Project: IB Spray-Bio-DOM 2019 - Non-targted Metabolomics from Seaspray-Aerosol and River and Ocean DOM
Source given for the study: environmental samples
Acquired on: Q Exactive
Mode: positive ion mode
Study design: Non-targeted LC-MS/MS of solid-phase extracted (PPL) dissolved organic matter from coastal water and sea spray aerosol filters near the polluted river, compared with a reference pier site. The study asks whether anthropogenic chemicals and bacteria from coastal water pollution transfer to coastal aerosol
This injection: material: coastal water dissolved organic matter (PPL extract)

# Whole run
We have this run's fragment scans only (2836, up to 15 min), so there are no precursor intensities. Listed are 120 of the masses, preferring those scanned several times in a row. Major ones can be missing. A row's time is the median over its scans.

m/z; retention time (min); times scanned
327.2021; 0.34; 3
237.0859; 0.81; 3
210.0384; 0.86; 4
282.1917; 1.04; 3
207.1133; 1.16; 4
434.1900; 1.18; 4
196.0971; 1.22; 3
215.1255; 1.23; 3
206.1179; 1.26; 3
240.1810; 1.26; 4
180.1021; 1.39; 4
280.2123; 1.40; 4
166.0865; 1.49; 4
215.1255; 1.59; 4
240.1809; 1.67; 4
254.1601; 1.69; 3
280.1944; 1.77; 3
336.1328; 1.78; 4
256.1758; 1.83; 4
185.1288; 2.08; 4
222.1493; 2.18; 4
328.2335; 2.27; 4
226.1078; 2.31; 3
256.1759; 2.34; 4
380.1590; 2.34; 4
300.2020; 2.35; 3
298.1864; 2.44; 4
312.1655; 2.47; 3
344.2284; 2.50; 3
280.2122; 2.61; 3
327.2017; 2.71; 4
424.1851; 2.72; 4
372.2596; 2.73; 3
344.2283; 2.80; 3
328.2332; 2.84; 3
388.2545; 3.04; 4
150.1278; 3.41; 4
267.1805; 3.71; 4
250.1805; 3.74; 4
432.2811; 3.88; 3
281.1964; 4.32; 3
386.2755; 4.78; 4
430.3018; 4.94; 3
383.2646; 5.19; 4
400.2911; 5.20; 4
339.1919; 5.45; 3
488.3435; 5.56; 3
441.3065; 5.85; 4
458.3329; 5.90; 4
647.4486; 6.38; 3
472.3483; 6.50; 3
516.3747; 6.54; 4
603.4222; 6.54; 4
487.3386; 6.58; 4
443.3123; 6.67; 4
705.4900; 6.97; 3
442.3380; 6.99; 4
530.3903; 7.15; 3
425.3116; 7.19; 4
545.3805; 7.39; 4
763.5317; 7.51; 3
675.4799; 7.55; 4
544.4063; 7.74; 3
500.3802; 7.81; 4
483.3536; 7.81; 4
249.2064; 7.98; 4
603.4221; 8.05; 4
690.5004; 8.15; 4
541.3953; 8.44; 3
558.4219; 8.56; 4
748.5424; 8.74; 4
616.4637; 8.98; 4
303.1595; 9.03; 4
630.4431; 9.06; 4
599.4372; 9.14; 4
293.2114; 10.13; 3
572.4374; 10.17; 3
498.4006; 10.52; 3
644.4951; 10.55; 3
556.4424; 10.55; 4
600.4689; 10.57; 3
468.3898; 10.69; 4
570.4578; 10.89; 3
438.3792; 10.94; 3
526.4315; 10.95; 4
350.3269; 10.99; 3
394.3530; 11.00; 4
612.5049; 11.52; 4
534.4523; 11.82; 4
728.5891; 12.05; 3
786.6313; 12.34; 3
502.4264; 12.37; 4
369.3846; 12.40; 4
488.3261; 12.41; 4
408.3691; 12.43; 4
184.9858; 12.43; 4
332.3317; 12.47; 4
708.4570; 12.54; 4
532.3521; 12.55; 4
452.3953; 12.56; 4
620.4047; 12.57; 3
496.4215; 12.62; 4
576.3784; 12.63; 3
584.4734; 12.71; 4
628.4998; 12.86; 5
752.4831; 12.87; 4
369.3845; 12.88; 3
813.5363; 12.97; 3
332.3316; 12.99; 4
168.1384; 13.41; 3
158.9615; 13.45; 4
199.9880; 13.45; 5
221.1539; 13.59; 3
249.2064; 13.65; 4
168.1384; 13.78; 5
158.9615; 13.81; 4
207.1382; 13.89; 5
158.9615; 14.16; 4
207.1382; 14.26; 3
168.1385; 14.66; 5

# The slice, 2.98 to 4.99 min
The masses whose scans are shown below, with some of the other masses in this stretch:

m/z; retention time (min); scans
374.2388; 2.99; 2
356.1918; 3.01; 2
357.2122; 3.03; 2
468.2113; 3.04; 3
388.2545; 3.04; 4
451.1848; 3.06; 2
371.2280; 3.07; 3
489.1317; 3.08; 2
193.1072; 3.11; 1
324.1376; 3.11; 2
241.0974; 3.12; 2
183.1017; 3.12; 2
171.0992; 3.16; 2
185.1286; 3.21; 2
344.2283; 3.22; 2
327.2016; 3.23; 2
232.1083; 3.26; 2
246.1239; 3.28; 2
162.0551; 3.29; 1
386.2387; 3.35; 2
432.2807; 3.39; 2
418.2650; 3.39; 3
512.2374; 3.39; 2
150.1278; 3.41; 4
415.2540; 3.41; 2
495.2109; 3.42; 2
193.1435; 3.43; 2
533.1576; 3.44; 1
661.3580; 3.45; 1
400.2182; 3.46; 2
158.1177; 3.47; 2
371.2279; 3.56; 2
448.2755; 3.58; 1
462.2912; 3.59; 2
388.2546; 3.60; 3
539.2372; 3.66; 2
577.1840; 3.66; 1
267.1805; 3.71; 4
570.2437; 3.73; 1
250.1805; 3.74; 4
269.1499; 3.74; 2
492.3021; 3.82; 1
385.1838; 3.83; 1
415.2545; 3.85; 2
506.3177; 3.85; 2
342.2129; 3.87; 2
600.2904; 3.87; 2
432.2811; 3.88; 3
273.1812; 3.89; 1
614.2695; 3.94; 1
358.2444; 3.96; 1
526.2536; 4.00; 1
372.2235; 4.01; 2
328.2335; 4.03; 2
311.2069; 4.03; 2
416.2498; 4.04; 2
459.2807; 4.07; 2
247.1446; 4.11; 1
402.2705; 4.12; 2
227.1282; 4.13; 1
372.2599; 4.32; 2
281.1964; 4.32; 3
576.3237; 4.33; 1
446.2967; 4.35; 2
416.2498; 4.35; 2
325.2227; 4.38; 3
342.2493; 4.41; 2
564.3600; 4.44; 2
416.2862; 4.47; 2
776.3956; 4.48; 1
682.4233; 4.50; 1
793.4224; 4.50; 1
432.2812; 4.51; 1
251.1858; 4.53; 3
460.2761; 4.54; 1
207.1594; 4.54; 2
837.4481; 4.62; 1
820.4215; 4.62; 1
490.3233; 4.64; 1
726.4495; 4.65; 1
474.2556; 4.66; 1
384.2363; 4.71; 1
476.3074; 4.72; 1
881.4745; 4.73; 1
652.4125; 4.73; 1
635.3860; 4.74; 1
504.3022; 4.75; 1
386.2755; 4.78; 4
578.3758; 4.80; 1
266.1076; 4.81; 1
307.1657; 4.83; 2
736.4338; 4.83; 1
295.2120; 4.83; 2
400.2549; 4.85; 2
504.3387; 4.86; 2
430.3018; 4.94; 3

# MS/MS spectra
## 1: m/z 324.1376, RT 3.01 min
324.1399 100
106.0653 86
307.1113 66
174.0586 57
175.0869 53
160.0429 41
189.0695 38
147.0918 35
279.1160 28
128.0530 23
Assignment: Likely CC1(C)SC(CNC(=O)C(N)c2ccccc2)NC1C(=O)O (C15H21N3O3S, [M+H]+).
Candidates for C15H21N3O3S [M+H]+, with the chance of each: CC1(C)SC(CNC(=O)C(N)c2ccccc2)NC1C(=O)O (70%) | other (30%)
Fragment ions: 106.0653 C7H8N+ (piece *C(N)c1ccccc1) | 128.0530 C6H10NS+ | 147.0918 C9H11N2+ | 160.0429 C6H10NO2S+ (piece *C1NC(C(=O)O)C(C)(C)S1) | 174.0586 C7H12NO2S+ (piece *CC1NC(C(=O)O)C(C)(C)S1) | 175.0869 C10H11N2O+ | 189.0695 C7H13N2O2S+ (piece *NCC1NC(C(=O)O)C(C)(C)S1) | 279.1160 C14H19N2O2S+ | 307.1113 C15H19N2O3S+ | 324.1399 C15H22N3O3S+ (precursor)

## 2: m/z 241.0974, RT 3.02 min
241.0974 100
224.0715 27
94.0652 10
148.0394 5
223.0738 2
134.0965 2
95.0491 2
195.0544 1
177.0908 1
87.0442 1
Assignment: Likely formula C14H12N2O2 ([M+H]+, ion C14H13N2O2+).
Fragment ions: 94.0652 C6H8N+ | 95.0491 C6H7O+ | 148.0394 C8H6NO2+ | 224.0715 C14H10NO2+ | 241.0974 C14H13N2O2+ (precursor)

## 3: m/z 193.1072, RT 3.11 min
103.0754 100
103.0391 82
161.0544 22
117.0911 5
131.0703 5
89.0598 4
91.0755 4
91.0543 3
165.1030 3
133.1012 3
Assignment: Likely formula C8H16O5 ([M+H]+, ion C8H17O5+).
Fragment ions: 89.0598 C4H9O2+ | 103.0391 C4H7O3+ | 103.0754 C5H11O2+ | 117.0911 C6H13O2+ | 131.0703 C6H11O3+

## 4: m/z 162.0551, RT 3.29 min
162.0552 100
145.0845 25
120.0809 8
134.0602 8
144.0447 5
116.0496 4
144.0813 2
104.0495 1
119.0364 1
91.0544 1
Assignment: The ion is C9H8NO2+.

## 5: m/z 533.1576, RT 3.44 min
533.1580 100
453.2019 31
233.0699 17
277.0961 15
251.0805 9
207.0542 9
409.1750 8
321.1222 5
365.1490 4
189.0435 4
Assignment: Neutral losses: SO3 to 453.2019. Formula: undetermined. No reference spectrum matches.

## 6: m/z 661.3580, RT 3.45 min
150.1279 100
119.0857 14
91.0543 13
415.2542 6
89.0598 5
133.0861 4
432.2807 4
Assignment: By mass alone: 150.1279 C10H16N+, 119.0857 C9H11+, 91.0543 C7H7+. Formula: undetermined. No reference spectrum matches.

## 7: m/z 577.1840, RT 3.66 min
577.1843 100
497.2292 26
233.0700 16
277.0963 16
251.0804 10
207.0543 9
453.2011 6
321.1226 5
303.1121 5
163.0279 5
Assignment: Formula: undetermined. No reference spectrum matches.

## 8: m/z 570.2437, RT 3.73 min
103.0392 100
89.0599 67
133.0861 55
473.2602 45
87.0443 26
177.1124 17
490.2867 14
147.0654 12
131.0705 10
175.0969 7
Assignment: Neutral losses: SO3 to 490.2867. By mass alone: 147.0654 C6H11O4+, 131.0705 C6H11O3+, 103.0392 C4H7O3+, 89.0599 C4H9O2+, 87.0443 C4H7O2+. Often a marker: 89.0599 (polyethylene glycol unit); isomers are possible. Formula candidates: C20H44NO15S+, score 0.09. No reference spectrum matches.

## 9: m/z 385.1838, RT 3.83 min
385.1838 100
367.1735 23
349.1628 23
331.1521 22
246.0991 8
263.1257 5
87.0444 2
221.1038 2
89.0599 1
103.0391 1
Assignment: Tentatively O=C(O)CCCNc1nc(NCCCC(=O)O)nc(NCCCC(=O)O)n1 (C15H24N6O6, [M+H]+).
Candidates for C15H24N6O6 [M+H]+, with the chance of each: O=C(O)CCCNc1nc(NCCCC(=O)O)nc(NCCCC(=O)O)n1 (53%) | other (47%)
Fragment ions: 87.0444 C4H7O2+ | 89.0599 C4H9O2+ | 103.0391 C4H7O3+ | 221.1038 C10H13N4O2+ | 263.1257 C11H15N6O2+ | 331.1521 C15H19N6O3+ | 349.1628 C15H21N6O4+ | 367.1735 C15H23N6O5+ | 385.1838 C15H25N6O6+ (precursor)

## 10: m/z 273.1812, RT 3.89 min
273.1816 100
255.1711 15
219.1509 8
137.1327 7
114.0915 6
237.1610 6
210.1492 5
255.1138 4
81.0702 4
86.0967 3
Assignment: Likely formula C13H24N2O4 ([M+H]+, ion C13H25N2O4+). A better scan would help confirm this.
Candidates for C13H24N2O4 [M+H]+, with the chance of each: NC(=O)CCCCCNC(=O)CCCCCC(=O)O (in silico) (6%) | COC(=O)CCCCC(=O)NCCCCCC(N)=O (in silico) (4%) | other (90%)
Fragment ions: 81.0702 C6H9+ | 86.0967 C5H12N+ | 114.0915 C6H12NO+ | 137.1327 C10H17+ | 210.1492 C12H20NO2+ | 237.1610 C13H21N2O2+ | 255.1711 C13H23N2O3+ | 273.1816 C13H25N2O4+ (precursor)

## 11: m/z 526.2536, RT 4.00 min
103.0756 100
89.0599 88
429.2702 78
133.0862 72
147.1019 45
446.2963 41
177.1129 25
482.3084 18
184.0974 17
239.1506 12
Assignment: Neutral losses: SO3 to 446.2963. By mass alone: 147.1019 C7H15O3+, 103.0756 C5H11O2+, 89.0599 C4H9O2+. Often a marker: 89.0599 (polyethylene glycol unit); isomers are possible. Formula: undetermined. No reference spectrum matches.

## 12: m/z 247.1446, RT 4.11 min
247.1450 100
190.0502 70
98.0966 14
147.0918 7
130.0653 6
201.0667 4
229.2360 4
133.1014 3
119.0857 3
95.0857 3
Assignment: Ion formula probably C14H19N2O2+. This ion alone may not settle the call.

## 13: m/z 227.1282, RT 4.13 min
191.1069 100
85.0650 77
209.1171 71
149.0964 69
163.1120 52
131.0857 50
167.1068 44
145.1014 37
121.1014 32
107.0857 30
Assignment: Likely 12-hydroxyjasmonic acid, O=C(O)CC1CCC(=O)C1CC=CCCO (C12H18O4, [M+H]+).
Candidates for C12H18O4 [M+H]+, with the chance of each: 12-hydroxyjasmonic acid, O=C(O)CC1CCC(=O)C1CC=CCCO (84%) | 5-[2-(5-acetyloxolan-2-yl)ethyl]oxolan-2-one, CC(=O)C1CCC(CCC2CCC(=O)O2)O1 (3%) | other (13%)
Fragment ions: 85.0650 C5H9O+ (piece *CC=CCCO) | 107.0857 C8H11+ | 121.1014 C9H13+ | 131.0857 C10H11+ | 145.1014 C11H13+ | 149.0964 C10H13O+ | 163.1120 C11H15O+ | 167.1068 C10H15O2+ (piece *C1CCC(=O)C1CC=CCCO) | 191.1069 C12H15O2+ | 209.1171 C12H17O3+

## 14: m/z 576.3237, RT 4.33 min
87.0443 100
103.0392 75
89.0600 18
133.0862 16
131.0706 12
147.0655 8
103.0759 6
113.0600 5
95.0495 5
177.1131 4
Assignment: Tentatively CC(=O)OCCOCCOCCOCCOCCOCCOCCOCCOCCOCCOCC(=O)O (C24H46O14, [M+NH4]+).
Candidates for C24H46O14 [M+NH4]+, with the chance of each: CC(=O)OCCOCCOCCOCCOCCOCCOCCOCCOCCOCCOCC(=O)O (51%) | O=CCOCCOCCOCCOCCOCCOCCOCCOCCOCCOCCOCC(=O)O (6%) | other (43%)
Fragment ions: 87.0443 C4H7O2+ | 89.0600 C4H9O2+ | 95.0495 C6H7O+ | 103.0392 C4H7O3+ | 103.0759 C5H11O2+ | 113.0600 C6H9O2+ | 131.0706 C6H11O3+ | 147.0655 C6H11O4+ | 177.1131 C8H17O4+

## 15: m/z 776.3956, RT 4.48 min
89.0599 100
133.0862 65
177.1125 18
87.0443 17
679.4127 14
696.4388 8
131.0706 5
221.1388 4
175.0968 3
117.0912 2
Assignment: Tentatively O=S(=O)(O)OCCOCCOCCOCCOCCOCCOCCOCCOCCOCCOCCOCCOCCOCCOCCO (C30H62O19S, [M+NH4]+).
Candidates for C30H62O19S [M+NH4]+, with the chance of each: O=S(=O)(O)OCCOCCOCCOCCOCCOCCOCCOCCOCCOCCOCCOCCOCCOCCOCCO (52%) | other (48%)
Fragment ions: 87.0443 C4H7O2+ | 89.0599 C4H9O2+ | 131.0706 C6H11O3+ | 177.1125 C8H17O4+ | 679.4127 C30H63O16+

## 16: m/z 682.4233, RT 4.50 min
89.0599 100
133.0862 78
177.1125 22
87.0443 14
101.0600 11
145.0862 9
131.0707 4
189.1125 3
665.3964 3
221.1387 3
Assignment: Likely formula C29H60O16 ([M+NH4]+, ion C29H64NO16+).
Candidates for C29H60O16 [M+NH4]+, with the chance of each: OCCOCCOCCOCCOCCOCCOCCOCC(O)COCCOCCOCCOCCOCCOCCO (in silico) (9%) | COC(O)COCCOCCOCCOCCOCCOCCOCCOCCOCCOCCOCCOCCOCCO (5%) | OCCOCCOCCOCCOCCOCCOCC(O)CC(O)COCCOCCOCCOCCOCCOCCO (in silico) (3%) | other (83%)
Fragment ions: 87.0443 C4H7O2+ | 89.0599 C4H9O2+ | 101.0600 C5H9O2+ | 145.0862 C7H13O3+ | 177.1125 C8H17O4+

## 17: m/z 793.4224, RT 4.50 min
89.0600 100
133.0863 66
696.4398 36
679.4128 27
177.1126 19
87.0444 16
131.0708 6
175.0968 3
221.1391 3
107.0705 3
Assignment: By mass alone: 131.0708 C6H11O3+, 89.0600 C4H9O2+, 87.0444 C4H7O2+. Often a marker: 89.0600 (polyethylene glycol unit); isomers are possible. Formula: undetermined. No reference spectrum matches.

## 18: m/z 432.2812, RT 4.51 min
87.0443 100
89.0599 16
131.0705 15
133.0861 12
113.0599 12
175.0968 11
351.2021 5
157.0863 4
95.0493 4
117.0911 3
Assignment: Likely Nonaethylene glycol, OCCOCCOCCOCCOCCOCCOCCOCCOCCO (C18H38O10, [M+NH4]+).
Candidates for C18H38O10 [M+NH4]+, with the chance of each: Nonaethylene glycol, OCCOCCOCCOCCOCCOCCOCCOCCOCCO (79%) | other (21%)
Fragment ions: 87.0443 C4H7O2+ | 89.0599 C4H9O2+ (piece *CCOCCO) | 113.0599 C6H9O2+ | 131.0705 C6H11O3+ | 157.0863 C8H13O3+ | 175.0968 C8H15O4+ | 351.2021 C16H31O8+

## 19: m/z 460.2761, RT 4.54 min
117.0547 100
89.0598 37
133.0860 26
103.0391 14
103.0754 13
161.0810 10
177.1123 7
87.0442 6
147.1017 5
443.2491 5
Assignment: Likely COC(=O)COCCOCCOCCOCCOCCOCCOCCOCCO (C19H38O11, [M+NH4]+).
Candidates for C19H38O11 [M+NH4]+, with the chance of each: COC(=O)COCCOCCOCCOCCOCCOCCOCCOCCO (73%) | O=C(O)CCOCCOCCOCCOCCOCCOCCOCCOCCO (5%) | other (22%)
Fragment ions: 87.0442 C4H7O2+ | 89.0598 C4H9O2+ (piece *CCOCCO) | 103.0391 C4H7O3+ | 103.0754 C5H11O2+ | 117.0547 C5H9O3+ | 147.1017 C7H15O3+ | 161.0810 C7H13O4+ | 177.1123 C8H17O4+ (piece *CCOCCOCCOCCO) | 443.2491 C19H39O11+

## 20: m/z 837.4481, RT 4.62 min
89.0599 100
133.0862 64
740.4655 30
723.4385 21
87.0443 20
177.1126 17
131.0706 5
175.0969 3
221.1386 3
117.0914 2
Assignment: By mass alone: 131.0706 C6H11O3+, 89.0599 C4H9O2+, 87.0443 C4H7O2+. Often a marker: 89.0599 (polyethylene glycol unit); isomers are possible. Formula: undetermined. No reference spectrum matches.

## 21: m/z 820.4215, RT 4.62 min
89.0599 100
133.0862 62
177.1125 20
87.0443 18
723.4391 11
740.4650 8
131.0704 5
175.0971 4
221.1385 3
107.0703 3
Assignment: By mass alone: 89.0599 C4H9O2+, 87.0443 C4H7O2+. Often a marker: 89.0599 (polyethylene glycol unit); isomers are possible. Formula: undetermined. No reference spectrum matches.

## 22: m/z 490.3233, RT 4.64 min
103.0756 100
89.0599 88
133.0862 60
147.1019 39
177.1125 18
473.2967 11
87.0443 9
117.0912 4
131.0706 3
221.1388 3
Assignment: Likely COCCOCCOCCOCCOCCOCCOCCOCCOCCOCCO (C21H44O11, [M+NH4]+).
Candidates for C21H44O11 [M+NH4]+, with the chance of each: COCCOCCOCCOCCOCCOCCOCCOCCOCCOCCO (75%) | other (25%)
Fragment ions: 87.0443 C4H7O2+ | 89.0599 C4H9O2+ | 103.0756 C5H11O2+ (piece *CCOCCOC) | 147.1019 C7H15O3+ (piece *CCOCCOCCOC) | 177.1125 C8H17O4+ | 473.2967 C21H45O11+

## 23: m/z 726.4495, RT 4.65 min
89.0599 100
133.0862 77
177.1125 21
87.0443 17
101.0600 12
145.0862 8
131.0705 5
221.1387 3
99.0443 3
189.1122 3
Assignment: Likely formula C31H64O17 ([M+NH4]+, ion C31H68NO17+). Likely class: Glycerolipids.
Candidates for C31H64O17 [M+NH4]+, with the chance of each: OCCOCCOCCOCCOCCOCCOCCOCC(O)COCCOCCOCCOCCOCCOCCOCCO (in silico) (7%) | OCCOCCOCCOCCOCCOCCOCCOCCOCC(O)COCCOCCOCCOCCOCCOCCO (in silico) (3%) | other (90%)
Fragment ions: 87.0443 C4H7O2+ | 89.0599 C4H9O2+ | 101.0600 C5H9O2+ | 131.0705 C6H11O3+ | 145.0862 C7H13O3+ | 177.1125 C8H17O4+

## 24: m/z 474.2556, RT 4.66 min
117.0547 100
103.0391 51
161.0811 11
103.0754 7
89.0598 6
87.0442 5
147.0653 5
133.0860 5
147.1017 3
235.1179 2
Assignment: Likely COC(=O)COCCOCCOCCOCCOCCOCCOCCOCC(=O)O (C19H36O12, [M+NH4]+).
Candidates for C19H36O12 [M+NH4]+, with the chance of each: COC(=O)COCCOCCOCCOCCOCCOCCOCCOCC(=O)O (72%) | other (28%)
Fragment ions: 87.0442 C4H7O2+ | 89.0598 C4H9O2+ | 103.0391 C4H7O3+ | 103.0754 C5H11O2+ | 117.0547 C5H9O3+ (piece *CCOCC(=O)OC) | 147.0653 C6H11O4+ | 161.0811 C7H13O4+ (piece *CCOCCOCC(=O)OC)

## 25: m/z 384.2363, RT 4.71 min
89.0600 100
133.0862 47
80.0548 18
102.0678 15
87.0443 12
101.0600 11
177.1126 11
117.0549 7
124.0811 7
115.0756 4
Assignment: By mass alone: 117.0549 C5H9O3+, 101.0600 C5H9O2+, 89.0600 C4H9O2+, 87.0443 C4H7O2+. Often a marker: 89.0600 (polyethylene glycol unit); isomers are possible. Formula: undetermined. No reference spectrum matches.

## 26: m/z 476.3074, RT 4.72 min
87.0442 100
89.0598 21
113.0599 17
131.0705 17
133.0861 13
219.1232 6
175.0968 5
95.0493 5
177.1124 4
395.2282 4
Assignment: Likely decaethylene glycol, OCCOCCOCCOCCOCCOCCOCCOCCOCCOCCO (C20H42O11, [M+NH4]+).
Candidates for C20H42O11 [M+NH4]+, with the chance of each: decaethylene glycol, OCCOCCOCCOCCOCCOCCOCCOCCOCCOCCO (73%) | COC(COCCOCCOCCOCCOCCOCCOCCOCCO)OC (3%) | other (24%)
Fragment ions: 87.0442 C4H7O2+ | 89.0598 C4H9O2+ (piece *CCOCCO) | 95.0493 C6H7O+ | 113.0599 C6H9O2+ | 131.0705 C6H11O3+ | 175.0968 C8H15O4+ | 177.1124 C8H17O4+ (piece *CCOCCOCCOCCO) | 219.1232 C10H19O5+ | 395.2282 C18H35O9+

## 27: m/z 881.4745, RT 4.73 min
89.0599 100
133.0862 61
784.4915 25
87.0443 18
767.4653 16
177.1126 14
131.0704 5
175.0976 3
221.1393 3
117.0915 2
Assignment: By mass alone: 131.0704 C6H11O3+, 89.0599 C4H9O2+, 87.0443 C4H7O2+. Often a marker: 89.0599 (polyethylene glycol unit); isomers are possible. Formula: undetermined. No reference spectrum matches.

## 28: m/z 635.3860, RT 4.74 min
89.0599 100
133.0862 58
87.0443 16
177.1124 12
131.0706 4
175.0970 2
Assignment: Likely HO-PEG14-OH, OCCOCCOCCOCCOCCOCCOCCOCCOCCOCCOCCOCCOCCOCCO (C28H58O15, [M+H]+).
Candidates for C28H58O15 [M+H]+, with the chance of each: HO-PEG14-OH, OCCOCCOCCOCCOCCOCCOCCOCCOCCOCCOCCOCCOCCOCCO (83%) | other (17%)
Fragment ions: 87.0443 C4H7O2+ | 89.0599 C4H9O2+ (piece *CCOCCO) | 131.0706 C6H11O3+ | 177.1124 C8H17O4+ (piece *CCOCCOCCOCCO)

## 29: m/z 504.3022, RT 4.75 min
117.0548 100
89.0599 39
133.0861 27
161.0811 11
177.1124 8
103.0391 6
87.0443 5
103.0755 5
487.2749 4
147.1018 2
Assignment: Likely COC(=O)COCCOCCOCCOCCOCCOCCOCCOCCOCCO (C21H42O12, [M+NH4]+).
Candidates for C21H42O12 [M+NH4]+, with the chance of each: COC(=O)COCCOCCOCCOCCOCCOCCOCCOCCOCCO (78%) | other (22%)
Fragment ions: 87.0443 C4H7O2+ | 89.0599 C4H9O2+ (piece *CCOCCO) | 103.0391 C4H7O3+ | 103.0755 C5H11O2+ | 117.0548 C5H9O3+ | 161.0811 C7H13O4+ | 177.1124 C8H17O4+ (piece *CCOCCOCCOCCO)

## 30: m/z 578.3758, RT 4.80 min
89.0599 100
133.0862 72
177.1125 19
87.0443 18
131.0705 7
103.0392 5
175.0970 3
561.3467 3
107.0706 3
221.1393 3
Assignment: Likely formula C25H52O13 ([M+NH4]+, ion C25H56NO13+).
Fragment ions: 87.0443 C4H7O2+ | 89.0599 C4H9O2+ | 103.0392 C4H7O3+ | 131.0705 C6H11O3+ | 177.1125 C8H17O4+

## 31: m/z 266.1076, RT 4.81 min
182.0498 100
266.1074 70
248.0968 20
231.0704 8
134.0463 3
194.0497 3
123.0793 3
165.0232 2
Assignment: Likely CSc1nc(NCC=C(C)CO)c2[nH]cnc2n1 (C11H15N5OS, [M+H]+).
Candidates for C11H15N5OS [M+H]+, with the chance of each: CSc1nc(NCC=C(C)CO)c2[nH]cnc2n1 (80%) | other (20%)
Fragment ions: 182.0498 C6H8N5S+ (piece *Nc1nc(SC)nc2nc[nH]c12) | 231.0704 C11H11N4S+ | 248.0968 C11H14N5S+ | 266.1074 C11H16N5OS+ (precursor)

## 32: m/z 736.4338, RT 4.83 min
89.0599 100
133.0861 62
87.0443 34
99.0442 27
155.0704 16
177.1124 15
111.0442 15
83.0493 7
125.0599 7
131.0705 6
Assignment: Likely formula C32H62O17 ([M+NH4]+, ion C32H66NO17+).
Candidates for C32H62O17 [M+NH4]+, with the chance of each: OCCOCCOCCOCCOCCOCCOCCOC1COC2C(OCCOCCOCCOCCOCCOCCO)COC12 (in silico) (12%) | other (88%)
Fragment ions: 83.0493 C5H7O+ | 87.0443 C4H7O2+ | 89.0599 C4H9O2+ | 99.0442 C5H7O2+ | 111.0442 C6H7O2+ | 125.0599 C7H9O2+ | 131.0705 C6H11O3+ | 155.0704 C8H11O3+ | 177.1124 C8H17O4+

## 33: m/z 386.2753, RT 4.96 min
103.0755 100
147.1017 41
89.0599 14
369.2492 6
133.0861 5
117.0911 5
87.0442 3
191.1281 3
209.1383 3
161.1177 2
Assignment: Tentatively 1,3-bis[2-[2-(2-methoxyethoxy)ethoxy]ethoxy]propane, COCCOCCOCCOCCCOCCOCCOCCOC or a related isomer (C17H36O8, [M+NH4]+).
Fragment ions: 89.0599 C4H9O2+ | 103.0755 C5H11O2+ | 117.0911 C6H13O2+ | 147.1017 C7H15O3+ | 369.2492 C17H37O8+

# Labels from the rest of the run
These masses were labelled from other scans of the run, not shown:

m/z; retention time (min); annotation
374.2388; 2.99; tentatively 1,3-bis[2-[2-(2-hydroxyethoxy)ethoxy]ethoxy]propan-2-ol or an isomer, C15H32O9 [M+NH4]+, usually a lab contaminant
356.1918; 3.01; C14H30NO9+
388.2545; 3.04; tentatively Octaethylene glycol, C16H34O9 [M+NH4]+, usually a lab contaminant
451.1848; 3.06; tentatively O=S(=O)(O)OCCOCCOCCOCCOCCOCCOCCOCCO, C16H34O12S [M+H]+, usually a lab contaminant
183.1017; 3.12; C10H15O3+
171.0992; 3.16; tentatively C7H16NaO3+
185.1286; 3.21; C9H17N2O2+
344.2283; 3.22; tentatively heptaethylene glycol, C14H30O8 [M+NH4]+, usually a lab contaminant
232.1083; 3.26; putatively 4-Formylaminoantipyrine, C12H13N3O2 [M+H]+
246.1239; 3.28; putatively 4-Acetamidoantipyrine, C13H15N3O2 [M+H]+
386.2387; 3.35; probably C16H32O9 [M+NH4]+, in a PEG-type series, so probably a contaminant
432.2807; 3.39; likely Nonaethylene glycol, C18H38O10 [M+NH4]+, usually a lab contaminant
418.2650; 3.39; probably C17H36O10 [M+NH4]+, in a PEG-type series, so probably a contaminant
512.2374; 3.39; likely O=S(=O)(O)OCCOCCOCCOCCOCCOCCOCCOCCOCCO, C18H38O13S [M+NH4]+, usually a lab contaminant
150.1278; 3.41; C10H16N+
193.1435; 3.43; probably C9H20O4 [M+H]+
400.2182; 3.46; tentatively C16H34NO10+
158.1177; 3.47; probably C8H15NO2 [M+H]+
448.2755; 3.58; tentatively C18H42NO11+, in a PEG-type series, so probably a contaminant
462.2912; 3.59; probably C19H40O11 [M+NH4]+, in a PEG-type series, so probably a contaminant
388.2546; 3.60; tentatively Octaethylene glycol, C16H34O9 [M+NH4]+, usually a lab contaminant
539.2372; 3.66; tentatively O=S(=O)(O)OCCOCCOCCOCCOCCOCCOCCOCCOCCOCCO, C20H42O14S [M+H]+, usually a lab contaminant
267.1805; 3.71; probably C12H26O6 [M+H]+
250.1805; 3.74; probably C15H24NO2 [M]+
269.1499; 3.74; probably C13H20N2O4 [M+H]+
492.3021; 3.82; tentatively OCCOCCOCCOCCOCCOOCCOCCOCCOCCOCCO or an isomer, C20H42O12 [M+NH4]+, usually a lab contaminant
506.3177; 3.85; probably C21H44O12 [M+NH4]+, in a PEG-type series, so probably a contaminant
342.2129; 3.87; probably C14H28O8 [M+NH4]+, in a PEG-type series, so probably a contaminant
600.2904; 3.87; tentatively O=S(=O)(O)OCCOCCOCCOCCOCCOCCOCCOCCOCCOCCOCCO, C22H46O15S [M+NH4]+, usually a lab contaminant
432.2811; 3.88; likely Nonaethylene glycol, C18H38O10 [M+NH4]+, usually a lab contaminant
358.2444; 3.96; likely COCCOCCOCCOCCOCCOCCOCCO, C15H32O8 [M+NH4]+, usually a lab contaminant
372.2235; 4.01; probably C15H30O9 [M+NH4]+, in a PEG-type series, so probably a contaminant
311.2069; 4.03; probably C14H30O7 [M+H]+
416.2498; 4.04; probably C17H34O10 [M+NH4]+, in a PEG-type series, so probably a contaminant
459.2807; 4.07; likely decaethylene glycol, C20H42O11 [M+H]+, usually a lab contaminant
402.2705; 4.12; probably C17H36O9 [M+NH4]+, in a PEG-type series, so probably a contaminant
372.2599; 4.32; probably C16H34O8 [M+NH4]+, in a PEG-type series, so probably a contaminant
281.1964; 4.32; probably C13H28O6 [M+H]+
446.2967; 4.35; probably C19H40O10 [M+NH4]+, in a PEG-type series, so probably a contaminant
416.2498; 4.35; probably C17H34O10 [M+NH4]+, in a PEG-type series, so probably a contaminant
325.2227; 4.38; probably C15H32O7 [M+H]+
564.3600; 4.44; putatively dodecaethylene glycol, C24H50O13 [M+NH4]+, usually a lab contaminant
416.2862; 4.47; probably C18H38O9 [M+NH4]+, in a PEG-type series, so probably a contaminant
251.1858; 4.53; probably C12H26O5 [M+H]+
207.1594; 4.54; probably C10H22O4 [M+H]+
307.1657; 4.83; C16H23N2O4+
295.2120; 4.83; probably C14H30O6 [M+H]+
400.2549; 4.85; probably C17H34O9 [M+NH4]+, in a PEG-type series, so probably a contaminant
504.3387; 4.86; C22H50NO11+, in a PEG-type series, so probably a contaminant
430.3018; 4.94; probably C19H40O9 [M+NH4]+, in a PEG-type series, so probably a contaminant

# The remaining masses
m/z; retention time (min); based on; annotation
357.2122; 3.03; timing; probably [M+H]+ of the molecule that gives 374.2388 (C15H32O9), usually a lab contaminant
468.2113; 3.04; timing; probably [M+NH4]+ of the molecule that gives 451.1848 (tentatively O=S(=O)(O)OCCOCCOCCOCCOCCOCCOCCOCCO), usually a lab contaminant
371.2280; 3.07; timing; probably [M+H]+ of the molecule that gives 388.2545 (tentatively Octaethylene glycol), usually a lab contaminant
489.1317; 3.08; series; probably an ethoxylated polymer, one of a series 44.026 Da apart in neutral mass
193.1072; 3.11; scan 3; probably C8H16O5 [M+H]+
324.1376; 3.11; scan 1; likely CC1(C)SC(CNC(=O)C(N)c2ccccc2)NC1C(=O)O, C15H21N3O3S [M+H]+
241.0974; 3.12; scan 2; probably C14H12N2O2 [M+H]+
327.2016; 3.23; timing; probably [M+H]+ of the molecule that gives 344.2283 (tentatively heptaethylene glycol), usually a lab contaminant
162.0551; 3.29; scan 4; probably C9H8NO2+
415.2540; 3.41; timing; probably [M+H]+ of the molecule that gives 432.2807 (likely Nonaethylene glycol), usually a lab contaminant
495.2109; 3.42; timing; probably [M+H]+ of the molecule that gives 512.2374 (likely O=S(=O)(O)OCCOCCOCCOCCOCCOCCOCCOCCOCCO), usually a lab contaminant
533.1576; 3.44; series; probably an ethoxylated polymer, one of a series 44.026 Da apart in neutral mass
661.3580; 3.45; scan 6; not assigned
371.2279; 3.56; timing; probably [M+H]+ of the molecule that gives 388.2546 (tentatively Octaethylene glycol), usually a lab contaminant
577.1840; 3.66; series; probably an ethoxylated polymer, one of a series 44.026 Da apart in neutral mass
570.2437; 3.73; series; probably an ethoxylated polymer, one of a series 44.026 Da apart in neutral mass
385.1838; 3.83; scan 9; tentatively O=C(O)CCCNc1nc(NCCCC(=O)O)nc(NCCCC(=O)O)n1, C15H24N6O6 [M+H]+
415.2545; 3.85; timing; probably [M+H]+ of the molecule that gives 432.2811 (likely Nonaethylene glycol), usually a lab contaminant
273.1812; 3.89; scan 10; probably C13H24N2O4 [M+H]+
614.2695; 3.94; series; probably an ethoxylated polymer, one of a series 44.026 Da apart in neutral mass
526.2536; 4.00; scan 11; not assigned
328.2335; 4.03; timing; probably [M+NH4]+ of the molecule that gives 311.2069 (C14H30O7)
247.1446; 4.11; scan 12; tentatively C14H19N2O2+
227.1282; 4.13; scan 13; likely 12-hydroxyjasmonic acid, C12H18O4 [M+H]+
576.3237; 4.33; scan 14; tentatively CC(=O)OCCOCCOCCOCCOCCOCCOCCOCCOCCOCCOCC(=O)O, C24H46O14 [M+NH4]+, usually a lab contaminant
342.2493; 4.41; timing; probably [M+NH4]+ of the molecule that gives 325.2227 (C15H32O7)
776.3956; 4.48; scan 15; tentatively O=S(=O)(O)OCCOCCOCCOCCOCCOCCOCCOCCOCCOCCOCCOCCOCCOCCOCCO, C30H62O19S [M+NH4]+, usually a lab contaminant
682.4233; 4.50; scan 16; probably C29H60O16 [M+NH4]+, in a PEG-type series, so probably a contaminant
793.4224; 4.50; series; probably an ethoxylated polymer, one of a series 44.026 Da apart in neutral mass
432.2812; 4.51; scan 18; likely Nonaethylene glycol, C18H38O10 [M+NH4]+, usually a lab contaminant
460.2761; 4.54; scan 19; likely COC(=O)COCCOCCOCCOCCOCCOCCOCCOCCO, C19H38O11 [M+NH4]+, usually a lab contaminant
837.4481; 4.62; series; probably an ethoxylated polymer, one of a series 44.026 Da apart in neutral mass
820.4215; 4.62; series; probably an ethoxylated polymer, one of a series 44.026 Da apart in neutral mass
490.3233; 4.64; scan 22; likely COCCOCCOCCOCCOCCOCCOCCOCCOCCOCCO, C21H44O11 [M+NH4]+, usually a lab contaminant
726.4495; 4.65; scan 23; probably C31H64O17 [M+NH4]+, in a PEG-type series, so probably a contaminant
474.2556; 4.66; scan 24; likely COC(=O)COCCOCCOCCOCCOCCOCCOCCOCC(=O)O, C19H36O12 [M+NH4]+, usually a lab contaminant
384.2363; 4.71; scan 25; not assigned
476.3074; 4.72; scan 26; likely decaethylene glycol, C20H42O11 [M+NH4]+, usually a lab contaminant
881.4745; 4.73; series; probably an ethoxylated polymer, one of a series 44.026 Da apart in neutral mass
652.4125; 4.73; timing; probably [M+NH4]+ of the molecule that gives 635.3860 (likely HO-PEG14-OH), usually a lab contaminant
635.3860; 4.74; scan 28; likely HO-PEG14-OH, C28H58O15 [M+H]+, usually a lab contaminant
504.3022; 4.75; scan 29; likely COC(=O)COCCOCCOCCOCCOCCOCCOCCOCCOCCO, C21H42O12 [M+NH4]+, usually a lab contaminant
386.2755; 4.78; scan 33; tentatively 1,3-bis[2-[2-(2-methoxyethoxy)ethoxy]ethoxy]propane or an isomer, C17H36O8 [M+NH4]+, usually a lab contaminant
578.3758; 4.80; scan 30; probably C25H52O13 [M+NH4]+
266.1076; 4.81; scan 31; likely CSc1nc(NCC=C(C)CO)c2[nH]cnc2n1, C11H15N5OS [M+H]+
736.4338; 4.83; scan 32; probably C32H62O17 [M+NH4]+, in a PEG-type series, so probably a contaminant

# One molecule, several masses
- At 2.99 min, 2 masses probably come from one molecule, tentatively 1,3-bis[2-[2-(2-hydroxyethoxy)ethoxy]ethoxy]propan-2-ol or an isomer (C15H32O9), usually a lab contaminant: 374.2388 [M+NH4]+ and 357.2122 [M+H]+.
- At 3.04 min, 2 masses probably come from one molecule, tentatively Octaethylene glycol (C16H34O9), usually a lab contaminant: 388.2545 [M+NH4]+ and 371.2280 [M+H]+.
- At 3.06 min, 2 masses probably come from one molecule, tentatively O=S(=O)(O)OCCOCCOCCOCCOCCOCCOCCOCCO (C16H34O12S), usually a lab contaminant: 451.1848 [M+H]+ and 468.2113 [M+NH4]+.
- At 3.22 min, 2 masses probably come from one molecule, tentatively heptaethylene glycol (C14H30O8), usually a lab contaminant: 344.2283 [M+NH4]+ and 327.2016 [M+H]+.
- At 3.39 min, 2 masses probably come from one molecule, likely Nonaethylene glycol (C18H38O10), usually a lab contaminant: 432.2807 [M+NH4]+ and 415.2540 [M+H]+.
- At 3.39 min, 2 masses probably come from one molecule, likely O=S(=O)(O)OCCOCCOCCOCCOCCOCCOCCOCCOCCO (C18H38O13S), usually a lab contaminant: 512.2374 [M+NH4]+ and 495.2109 [M+H]+.
- At 3.60 min, 2 masses probably come from one molecule, tentatively Octaethylene glycol (C16H34O9), usually a lab contaminant: 388.2546 [M+NH4]+ and 371.2279 [M+H]+.
- At 3.88 min, 2 masses probably come from one molecule, likely Nonaethylene glycol (C18H38O10), usually a lab contaminant: 432.2811 [M+NH4]+ and 415.2545 [M+H]+.
- At 4.03 min, 2 masses probably come from one molecule, C14H30O7: 311.2069 [M+H]+ and 328.2335 [M+NH4]+.
- At 4.38 min, 2 masses probably come from one molecule, C15H32O7: 325.2227 [M+H]+ and 342.2493 [M+NH4]+.
- At 4.74 min, 2 masses probably come from one molecule, likely HO-PEG14-OH (C28H58O15), usually a lab contaminant: 635.3860 [M+H]+ and 652.4125 [M+NH4]+.